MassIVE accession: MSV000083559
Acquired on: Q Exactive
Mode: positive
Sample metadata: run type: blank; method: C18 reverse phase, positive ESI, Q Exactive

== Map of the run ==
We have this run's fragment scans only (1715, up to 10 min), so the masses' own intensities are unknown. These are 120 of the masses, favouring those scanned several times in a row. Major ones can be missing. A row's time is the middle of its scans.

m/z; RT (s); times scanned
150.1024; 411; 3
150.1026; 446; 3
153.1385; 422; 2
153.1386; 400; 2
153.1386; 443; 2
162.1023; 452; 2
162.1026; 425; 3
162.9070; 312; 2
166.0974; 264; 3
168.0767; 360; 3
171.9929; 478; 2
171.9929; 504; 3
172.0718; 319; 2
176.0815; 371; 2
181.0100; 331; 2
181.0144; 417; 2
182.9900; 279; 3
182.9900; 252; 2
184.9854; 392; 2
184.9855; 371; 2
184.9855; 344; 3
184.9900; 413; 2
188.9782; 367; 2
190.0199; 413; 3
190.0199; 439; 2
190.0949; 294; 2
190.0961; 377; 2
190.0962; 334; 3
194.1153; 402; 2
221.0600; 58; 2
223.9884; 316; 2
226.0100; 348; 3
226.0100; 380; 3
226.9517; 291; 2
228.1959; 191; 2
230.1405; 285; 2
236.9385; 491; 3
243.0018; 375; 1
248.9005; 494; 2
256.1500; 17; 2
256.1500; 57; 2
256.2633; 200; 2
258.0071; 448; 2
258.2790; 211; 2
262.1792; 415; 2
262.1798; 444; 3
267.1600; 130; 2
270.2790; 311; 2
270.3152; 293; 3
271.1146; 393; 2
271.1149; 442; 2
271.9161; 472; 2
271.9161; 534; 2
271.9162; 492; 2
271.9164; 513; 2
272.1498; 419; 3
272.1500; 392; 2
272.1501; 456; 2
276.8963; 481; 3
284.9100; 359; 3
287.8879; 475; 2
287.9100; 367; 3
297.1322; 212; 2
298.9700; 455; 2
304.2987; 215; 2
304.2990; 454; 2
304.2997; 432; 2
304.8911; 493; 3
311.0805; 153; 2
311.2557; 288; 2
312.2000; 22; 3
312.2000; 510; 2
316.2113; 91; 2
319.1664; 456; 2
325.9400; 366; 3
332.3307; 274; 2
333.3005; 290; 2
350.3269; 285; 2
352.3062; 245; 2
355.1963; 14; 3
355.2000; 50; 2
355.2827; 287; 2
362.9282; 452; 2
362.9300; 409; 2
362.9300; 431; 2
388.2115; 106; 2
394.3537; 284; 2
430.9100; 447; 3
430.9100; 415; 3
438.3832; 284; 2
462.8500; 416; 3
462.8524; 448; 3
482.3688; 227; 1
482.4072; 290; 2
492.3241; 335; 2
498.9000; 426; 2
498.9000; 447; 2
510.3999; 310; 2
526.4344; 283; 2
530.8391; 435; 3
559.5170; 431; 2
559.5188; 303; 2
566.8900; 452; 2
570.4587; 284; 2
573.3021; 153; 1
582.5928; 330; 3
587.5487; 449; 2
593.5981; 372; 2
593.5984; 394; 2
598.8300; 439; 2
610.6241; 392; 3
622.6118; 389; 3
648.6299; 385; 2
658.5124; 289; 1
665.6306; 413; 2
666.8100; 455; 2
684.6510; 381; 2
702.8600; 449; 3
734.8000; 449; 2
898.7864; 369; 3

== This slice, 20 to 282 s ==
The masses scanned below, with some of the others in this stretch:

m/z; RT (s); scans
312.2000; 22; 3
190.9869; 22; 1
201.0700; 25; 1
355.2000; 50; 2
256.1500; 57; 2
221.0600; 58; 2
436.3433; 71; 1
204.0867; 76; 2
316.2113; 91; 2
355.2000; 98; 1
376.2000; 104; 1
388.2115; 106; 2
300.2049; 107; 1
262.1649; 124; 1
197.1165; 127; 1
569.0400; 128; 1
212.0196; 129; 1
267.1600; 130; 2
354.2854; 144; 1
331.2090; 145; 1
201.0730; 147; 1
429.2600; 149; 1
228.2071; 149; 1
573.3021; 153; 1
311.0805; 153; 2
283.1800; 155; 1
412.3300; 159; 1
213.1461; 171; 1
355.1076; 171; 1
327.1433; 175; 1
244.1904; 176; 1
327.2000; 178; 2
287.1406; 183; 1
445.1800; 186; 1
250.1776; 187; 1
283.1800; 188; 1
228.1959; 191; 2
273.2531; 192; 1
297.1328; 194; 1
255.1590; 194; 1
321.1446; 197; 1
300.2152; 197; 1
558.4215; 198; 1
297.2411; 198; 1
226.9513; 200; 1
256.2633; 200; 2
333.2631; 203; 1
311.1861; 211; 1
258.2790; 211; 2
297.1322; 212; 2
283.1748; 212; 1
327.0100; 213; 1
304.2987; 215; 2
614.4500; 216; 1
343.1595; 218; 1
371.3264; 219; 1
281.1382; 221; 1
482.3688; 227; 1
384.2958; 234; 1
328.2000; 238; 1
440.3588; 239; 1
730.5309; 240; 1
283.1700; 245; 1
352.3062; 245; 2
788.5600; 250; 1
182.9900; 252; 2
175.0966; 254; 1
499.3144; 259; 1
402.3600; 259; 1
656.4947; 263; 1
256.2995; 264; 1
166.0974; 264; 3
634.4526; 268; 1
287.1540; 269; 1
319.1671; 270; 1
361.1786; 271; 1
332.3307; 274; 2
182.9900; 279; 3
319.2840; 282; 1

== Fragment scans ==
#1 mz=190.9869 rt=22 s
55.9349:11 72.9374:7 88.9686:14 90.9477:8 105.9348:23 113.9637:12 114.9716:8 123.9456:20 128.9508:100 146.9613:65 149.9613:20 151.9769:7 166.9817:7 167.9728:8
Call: Likely inorganic or metal-containing ion. (p = 0.80)

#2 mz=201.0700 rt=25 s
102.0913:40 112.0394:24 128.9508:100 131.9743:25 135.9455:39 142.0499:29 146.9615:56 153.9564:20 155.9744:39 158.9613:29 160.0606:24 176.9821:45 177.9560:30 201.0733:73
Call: Low-mass fragments fit 112.0394 C5H6NO2+.

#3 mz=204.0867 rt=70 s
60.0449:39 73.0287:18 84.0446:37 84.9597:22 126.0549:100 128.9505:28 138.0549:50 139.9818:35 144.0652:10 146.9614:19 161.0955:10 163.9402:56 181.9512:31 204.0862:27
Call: Tentatively N-acetylglucosamine, CC(=O)NC1C(O)OC(CO)C(O)C1O or a related isomer (C8H15NO6, [M+H-H2O]+). (p = 0.53).
Chance of each structure: N-acetylglucosamine, CC(=O)NC1C(O)OC(CO)C(O)C1O as [M+H-H2O]+ 10%; N-Acetyl-glucopyranosylamine, CC(=O)NC1OC(CO)C(O)C(O)C1O as [M+H-H2O]+ 8%; CC1=NC2C(O1)OC(CO)C(O)C2O as [M+H]+ 6%; N-Acetyl-D-Mannosamine, CC(=O)NC(C=O)C(O)C(O)C(O)CO as [M+H-H2O]+ 4%; something else 72%
Peak formulas, by exact mass: 204.0862 C8H14NO5+ precursor; 144.0652 C6H10NO3+ (C2H4O2 lost); 138.0549 C7H8NO2+; 126.0549 C6H8NO2+ (C2H6O3 lost); 84.0446 C4H6NO+; 73.0287 C3H5O2+; 60.0449 C2H6NO+

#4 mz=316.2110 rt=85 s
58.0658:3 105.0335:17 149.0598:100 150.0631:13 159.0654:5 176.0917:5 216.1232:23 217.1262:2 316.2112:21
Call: Tentatively COC(=O)CCC(=O)OCCN1C(C)(C)CC(O)CC1(C)C or a related isomer (C16H29NO5, [M+H]+). (p = 0.52).
Chance of each structure for C16H29NO5 [M+H]+: COC(=O)CCC(=O)OCCN1C(C)(C)CC(O)CC1(C)C 41%; C=C(CC(=O)OC)OOCCN1C(C)(C)CC(O)CC1(C)C 7%; COC(=O)CCC(=O)OCCN1C(C)(C)CCC(O)C1(C)C 5%; something else 47%
Peak formulas, by exact mass: 316.2112 C16H30NO5+ precursor; 216.1232 C10H18NO4+; 176.0917 C7H14NO4+; 159.0654 C7H11O4+; 149.0598 C9H9O2+; 105.0335 C7H5O+

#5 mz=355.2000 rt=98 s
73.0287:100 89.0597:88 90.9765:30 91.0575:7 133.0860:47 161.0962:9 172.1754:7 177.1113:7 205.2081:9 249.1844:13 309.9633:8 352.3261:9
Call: Low-mass fragments fit 89.0597 C4H9O2+, 73.0287 C3H5O2+. Possible markers: 89.0597 (polyethylene glycol unit). Formula candidates: C14H32N2O6P+ 0.25.

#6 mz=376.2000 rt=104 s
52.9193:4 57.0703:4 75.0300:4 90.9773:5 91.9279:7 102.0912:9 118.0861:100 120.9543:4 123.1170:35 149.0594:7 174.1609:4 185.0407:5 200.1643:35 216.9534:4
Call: Low-mass fragments fit 123.1170 C9H15+, 118.0861 C5H12NO2+.

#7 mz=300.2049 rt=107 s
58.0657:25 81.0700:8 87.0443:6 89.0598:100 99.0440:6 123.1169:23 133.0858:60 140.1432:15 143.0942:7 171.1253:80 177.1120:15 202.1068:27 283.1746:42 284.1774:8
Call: Low-mass fragments fit 140.1432 C9H18N+, 123.1169 C9H15+, 89.0598 C4H9O2+, 87.0443 C4H7O2+, 81.0700 C6H9+, 58.0657 C3H8N+. Possible markers: 89.0598 (polyethylene glycol unit).

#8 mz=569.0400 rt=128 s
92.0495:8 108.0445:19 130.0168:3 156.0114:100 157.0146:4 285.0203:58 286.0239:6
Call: Low-mass fragments fit 108.0445 C6H6NO+, 92.0495 C6H6N+.

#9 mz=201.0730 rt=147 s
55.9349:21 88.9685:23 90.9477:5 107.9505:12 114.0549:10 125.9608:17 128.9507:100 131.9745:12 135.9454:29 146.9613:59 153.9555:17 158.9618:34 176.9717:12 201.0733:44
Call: Likely inorganic or metal-containing ion. (p = 0.80)

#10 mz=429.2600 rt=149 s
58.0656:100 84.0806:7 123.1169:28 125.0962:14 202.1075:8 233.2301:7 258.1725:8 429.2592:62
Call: Ion C21H37N2O7+, likely [M+H]+ of C21H36N2O7; structure open. (p = 0.81).
Peak formulas, by exact mass: 429.2592 C21H37N2O7+ precursor; 202.1075 C9H16NO4+; 125.0962 C8H13O+; 123.1169 C9H15+; 84.0806 C5H10N+; 58.0656 C3H8N+

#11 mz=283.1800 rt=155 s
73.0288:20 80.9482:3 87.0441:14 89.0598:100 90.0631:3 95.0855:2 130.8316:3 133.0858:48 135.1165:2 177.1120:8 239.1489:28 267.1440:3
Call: Low-mass fragments fit 89.0598 C4H9O2+, 73.0288 C3H5O2+. Possible markers: 89.0598 (polyethylene glycol unit). Formula candidates: C10H27N4O3S+ 0.41.

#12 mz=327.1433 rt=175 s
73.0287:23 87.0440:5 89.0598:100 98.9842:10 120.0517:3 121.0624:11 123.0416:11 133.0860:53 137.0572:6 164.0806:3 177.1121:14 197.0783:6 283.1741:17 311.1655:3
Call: Best ion formula, uncertain: C16H23O7+. This ion alone may not settle the call. (p = 0.88).
Peak formulas, by exact mass: 177.1121 C8H17O4+; 133.0860 C6H13O3+; 89.0598 C4H9O2+; 87.0440 C4H7O2+; 73.0287 C3H5O2+

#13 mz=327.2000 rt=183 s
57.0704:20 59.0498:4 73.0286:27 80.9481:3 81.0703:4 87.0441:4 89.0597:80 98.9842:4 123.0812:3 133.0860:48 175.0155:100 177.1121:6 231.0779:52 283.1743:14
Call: Composition C14H31O8+; not identified further. (p = 0.96). Likely class: Organooxygen compounds.
Peak formulas, by exact mass: 283.1743 C12H27O7+ (C2H4O lost); 177.1121 C8H17O4+; 133.0860 C6H13O3+; 89.0597 C4H9O2+; 87.0441 C4H7O2+; 73.0286 C3H5O2+; 59.0498 C3H7O+; 57.0704 C4H9+

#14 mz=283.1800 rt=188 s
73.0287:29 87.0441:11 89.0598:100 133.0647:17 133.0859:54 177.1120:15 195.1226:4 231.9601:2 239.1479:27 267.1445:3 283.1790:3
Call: Low-mass fragments fit 89.0598 C4H9O2+, 73.0287 C3H5O2+. Possible markers: 89.0598 (polyethylene glycol unit).

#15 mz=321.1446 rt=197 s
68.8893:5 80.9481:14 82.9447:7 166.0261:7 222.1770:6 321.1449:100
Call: Best ion formula, uncertain: C16H21N2O5+.

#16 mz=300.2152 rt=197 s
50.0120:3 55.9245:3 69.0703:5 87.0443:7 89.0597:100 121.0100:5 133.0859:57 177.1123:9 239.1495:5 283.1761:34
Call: Ion C16H30NO4+, likely [M+NH4]+ of C16H26O4; structure open. This scan alone may not settle the call. (p = 0.78).
Peak formulas, by exact mass: 87.0443 C4H7O2+; 69.0703 C5H9+

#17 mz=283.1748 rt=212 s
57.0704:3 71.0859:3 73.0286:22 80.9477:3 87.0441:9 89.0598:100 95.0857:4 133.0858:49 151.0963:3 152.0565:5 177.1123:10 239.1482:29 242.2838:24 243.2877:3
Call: Likely Hexaethylene glycol, OCCOCCOCCOCCOCCOCCO or a close isomer (C12H26O7, [M+H]+). (p = 0.86). Likely class: Organooxygen compounds.
Chance of each structure for C12H26O7 [M+H]+: Hexaethylene glycol, OCCOCCOCCOCCOCCOCCO 44%; something else 56%
Peak formulas, by exact mass: 239.1482 C10H23O6+ (C2H4O lost); 177.1123 C8H17O4+; 133.0858 C6H13O3+; 95.0857 C7H11+; 89.0598 C4H9O2+; 87.0441 C4H7O2+; 73.0286 C3H5O2+

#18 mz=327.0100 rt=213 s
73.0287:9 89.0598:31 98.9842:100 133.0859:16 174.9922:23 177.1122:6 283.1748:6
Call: Best ion formula, uncertain: C9H19Cl3O4P+. This scan alone may not settle the call. (p = 0.73).
Chance of each structure for C9H18Cl3O4P [M+H]+: Tris(2-chloropropyl) phosphate, CC(Cl)COP(=O)(OCC(C)Cl)OCC(C)Cl 24%; Tris(1-chloro-2-propyl)phosphate, CC(CCl)OP(=O)(OC(C)CCl)OC(C)CCl 10%; bis(1-chloropropan-2-yl) 2-chloropropyl phosphate, CC(Cl)COP(=O)(OC(C)CCl)OC(C)CCl 4%; 1-chloropropan-2-yl bis(2-chloropropyl) phosphate, CC(Cl)COP(=O)(OCC(C)Cl)OC(C)CCl 3%; Tris(3-chloropropyl) phosphate, O=P(OCCCCl)(OCCCCl)OCCCCl 3%; something else 56%

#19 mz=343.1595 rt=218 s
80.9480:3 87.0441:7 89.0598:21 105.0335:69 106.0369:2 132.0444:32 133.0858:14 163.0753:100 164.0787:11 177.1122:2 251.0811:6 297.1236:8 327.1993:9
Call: Low-mass fragments fit 89.0598 C4H9O2+, 87.0441 C4H7O2+. Possible markers: 89.0598 (polyethylene glycol unit).

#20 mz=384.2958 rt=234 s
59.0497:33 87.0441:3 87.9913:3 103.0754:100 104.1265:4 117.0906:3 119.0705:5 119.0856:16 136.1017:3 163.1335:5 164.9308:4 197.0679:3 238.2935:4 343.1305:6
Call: Ion C18H42NO7+, likely [M+NH4]+ of C18H38O7; structure open. (p = 0.72). Likely class: Organooxygen compounds.
Peak formulas, by exact mass: 163.1335 C8H19O3+; 119.0856 C9H11+; 119.0705 C5H11O3+; 103.0754 C5H11O2+; 59.0497 C3H7O+

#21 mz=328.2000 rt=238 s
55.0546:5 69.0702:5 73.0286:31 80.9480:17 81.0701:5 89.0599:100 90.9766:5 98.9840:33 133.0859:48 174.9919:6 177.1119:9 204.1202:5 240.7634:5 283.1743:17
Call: Low-mass fragments fit 89.0599 C4H9O2+, 73.0286 C3H5O2+, 69.0702 C5H9+, 55.0546 C4H7+. Possible markers: 89.0599 (polyethylene glycol unit).

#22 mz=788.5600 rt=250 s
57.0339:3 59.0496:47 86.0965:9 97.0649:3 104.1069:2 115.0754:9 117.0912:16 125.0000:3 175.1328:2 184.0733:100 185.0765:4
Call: Best ion formula, uncertain: C44H80NNaO7P+. The call may need more than this one scan. (p = 0.59).
Peak formulas, by exact mass: 117.0912 C6H13O2+; 115.0754 C6H11O2+; 86.0965 C5H12N+; 59.0496 C3H7O+

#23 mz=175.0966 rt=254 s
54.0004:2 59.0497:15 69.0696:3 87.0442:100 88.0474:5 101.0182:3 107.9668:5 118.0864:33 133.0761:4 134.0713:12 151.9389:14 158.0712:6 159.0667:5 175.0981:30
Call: Best ion formula, uncertain: C8H15O4+. The call may need more than this one scan. (p = 0.83).
Peak formulas, by exact mass: 175.0981 C8H15O4+ precursor; 87.0442 C4H7O2+ (C4H8O2 lost); 59.0497 C3H7O+

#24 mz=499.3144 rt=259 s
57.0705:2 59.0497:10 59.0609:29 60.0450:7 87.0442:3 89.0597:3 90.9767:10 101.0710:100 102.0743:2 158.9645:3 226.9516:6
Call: Low-mass fragments fit 101.0710 C4H9N2O+, 60.0450 C2H6NO+, 59.0609 C2H7N2+, 59.0497 C3H7O+. Formula candidates: C22H48N2O8P+ 0.20.

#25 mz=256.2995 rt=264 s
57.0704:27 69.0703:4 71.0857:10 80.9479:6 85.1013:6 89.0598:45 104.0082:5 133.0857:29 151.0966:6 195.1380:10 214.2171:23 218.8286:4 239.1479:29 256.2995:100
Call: Composition C17H38N+; not identified further. This scan alone may not settle the call.

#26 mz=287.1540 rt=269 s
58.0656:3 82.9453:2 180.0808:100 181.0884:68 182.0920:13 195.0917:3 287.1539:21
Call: Ion C20H19N2+, likely [M+H]+ of C20H18N2; structure open. (p = 0.72).
Peak formulas, by exact mass: 287.1539 C20H19N2+ precursor; 181.0884 C13H11N+•; 180.0808 C13H10N+

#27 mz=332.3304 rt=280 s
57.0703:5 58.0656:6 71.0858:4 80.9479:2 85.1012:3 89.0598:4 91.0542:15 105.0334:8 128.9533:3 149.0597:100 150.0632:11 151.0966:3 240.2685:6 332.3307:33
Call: Composition C23H42N+; not identified further. Some main peaks are unassigned, so the spectrum may be mixed.

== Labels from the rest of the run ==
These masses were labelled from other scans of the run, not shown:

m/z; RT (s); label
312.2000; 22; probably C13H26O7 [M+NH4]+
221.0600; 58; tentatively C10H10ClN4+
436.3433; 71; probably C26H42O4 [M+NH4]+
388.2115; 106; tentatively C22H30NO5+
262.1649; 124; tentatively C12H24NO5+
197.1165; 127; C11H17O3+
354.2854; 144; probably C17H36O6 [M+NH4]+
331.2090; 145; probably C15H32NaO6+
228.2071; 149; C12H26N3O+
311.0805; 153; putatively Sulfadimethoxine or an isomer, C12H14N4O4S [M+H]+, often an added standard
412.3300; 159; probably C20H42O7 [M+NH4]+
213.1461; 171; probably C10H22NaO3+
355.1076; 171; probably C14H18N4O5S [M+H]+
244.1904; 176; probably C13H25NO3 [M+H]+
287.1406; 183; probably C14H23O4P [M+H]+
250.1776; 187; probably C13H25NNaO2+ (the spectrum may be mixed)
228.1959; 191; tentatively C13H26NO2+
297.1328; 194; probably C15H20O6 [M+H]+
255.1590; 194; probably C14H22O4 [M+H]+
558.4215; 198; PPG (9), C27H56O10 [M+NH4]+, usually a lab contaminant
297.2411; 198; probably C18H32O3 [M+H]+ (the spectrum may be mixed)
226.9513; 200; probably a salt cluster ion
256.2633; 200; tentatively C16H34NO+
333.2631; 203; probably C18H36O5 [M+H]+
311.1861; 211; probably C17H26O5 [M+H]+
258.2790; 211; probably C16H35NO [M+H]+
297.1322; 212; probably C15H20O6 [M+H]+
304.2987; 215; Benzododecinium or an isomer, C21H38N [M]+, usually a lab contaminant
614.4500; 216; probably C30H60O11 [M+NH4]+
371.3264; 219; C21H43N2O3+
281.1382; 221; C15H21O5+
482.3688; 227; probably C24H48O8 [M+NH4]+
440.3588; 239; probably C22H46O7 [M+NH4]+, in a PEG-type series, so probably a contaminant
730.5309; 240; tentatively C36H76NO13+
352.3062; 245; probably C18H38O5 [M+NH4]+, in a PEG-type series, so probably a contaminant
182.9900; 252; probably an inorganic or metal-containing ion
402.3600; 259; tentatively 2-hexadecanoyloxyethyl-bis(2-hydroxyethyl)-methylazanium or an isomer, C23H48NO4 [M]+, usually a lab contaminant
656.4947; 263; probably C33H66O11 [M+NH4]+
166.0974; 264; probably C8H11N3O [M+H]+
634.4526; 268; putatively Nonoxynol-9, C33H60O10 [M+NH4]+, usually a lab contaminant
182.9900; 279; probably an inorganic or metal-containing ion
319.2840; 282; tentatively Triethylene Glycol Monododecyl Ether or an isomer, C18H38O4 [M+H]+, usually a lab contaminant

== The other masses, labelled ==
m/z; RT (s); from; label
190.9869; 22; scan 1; probably an inorganic or metal-containing ion
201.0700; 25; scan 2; no label
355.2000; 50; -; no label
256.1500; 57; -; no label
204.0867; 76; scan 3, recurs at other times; tentatively N-acetylglucosamine or an isomer, C8H15NO6 [M+H-H2O]+ (perhaps background, or a peak's tail)
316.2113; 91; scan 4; tentatively COC(=O)CCC(=O)OCCN1C(C)(C)CC(O)CC1(C)C or an isomer, C16H29NO5 [M+H]+, usually a lab contaminant
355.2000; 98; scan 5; no label
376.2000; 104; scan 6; no label
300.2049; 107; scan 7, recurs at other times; no label (perhaps background, or a peak's tail)
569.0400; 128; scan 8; no label
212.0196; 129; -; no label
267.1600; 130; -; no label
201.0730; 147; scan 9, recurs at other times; probably an inorganic or metal-containing ion (perhaps background, or a peak's tail)
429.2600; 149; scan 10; probably C21H36N2O7 [M+H]+
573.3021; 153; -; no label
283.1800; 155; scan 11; no label
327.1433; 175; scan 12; tentatively C16H23O7+
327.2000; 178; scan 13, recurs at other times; C14H31O8+ (perhaps background, or a peak's tail)
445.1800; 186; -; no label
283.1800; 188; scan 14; no label
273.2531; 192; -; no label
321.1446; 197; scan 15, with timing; tentatively C16H21N2O5+, though it may just be [M+K]+ of the molecule that gives 300.2152 (C16H26O4)
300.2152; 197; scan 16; probably C16H26O4 [M+NH4]+
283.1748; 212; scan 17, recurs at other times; likely Hexaethylene glycol or an isomer, C12H26O7 [M+H]+, usually a lab contaminant (perhaps background, or a peak's tail)
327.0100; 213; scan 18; tentatively C9H19Cl3O4P+
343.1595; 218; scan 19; no label
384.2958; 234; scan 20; probably C18H38O7 [M+NH4]+
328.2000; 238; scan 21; no label
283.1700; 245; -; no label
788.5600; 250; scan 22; tentatively C44H80NNaO7P+
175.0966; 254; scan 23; tentatively C8H15O4+
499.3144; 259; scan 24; no label
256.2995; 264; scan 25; probably C17H38N+
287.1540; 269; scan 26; probably C20H18N2 [M+H]+
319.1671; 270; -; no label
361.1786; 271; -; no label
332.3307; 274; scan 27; probably C23H42N+ (the spectrum may be mixed)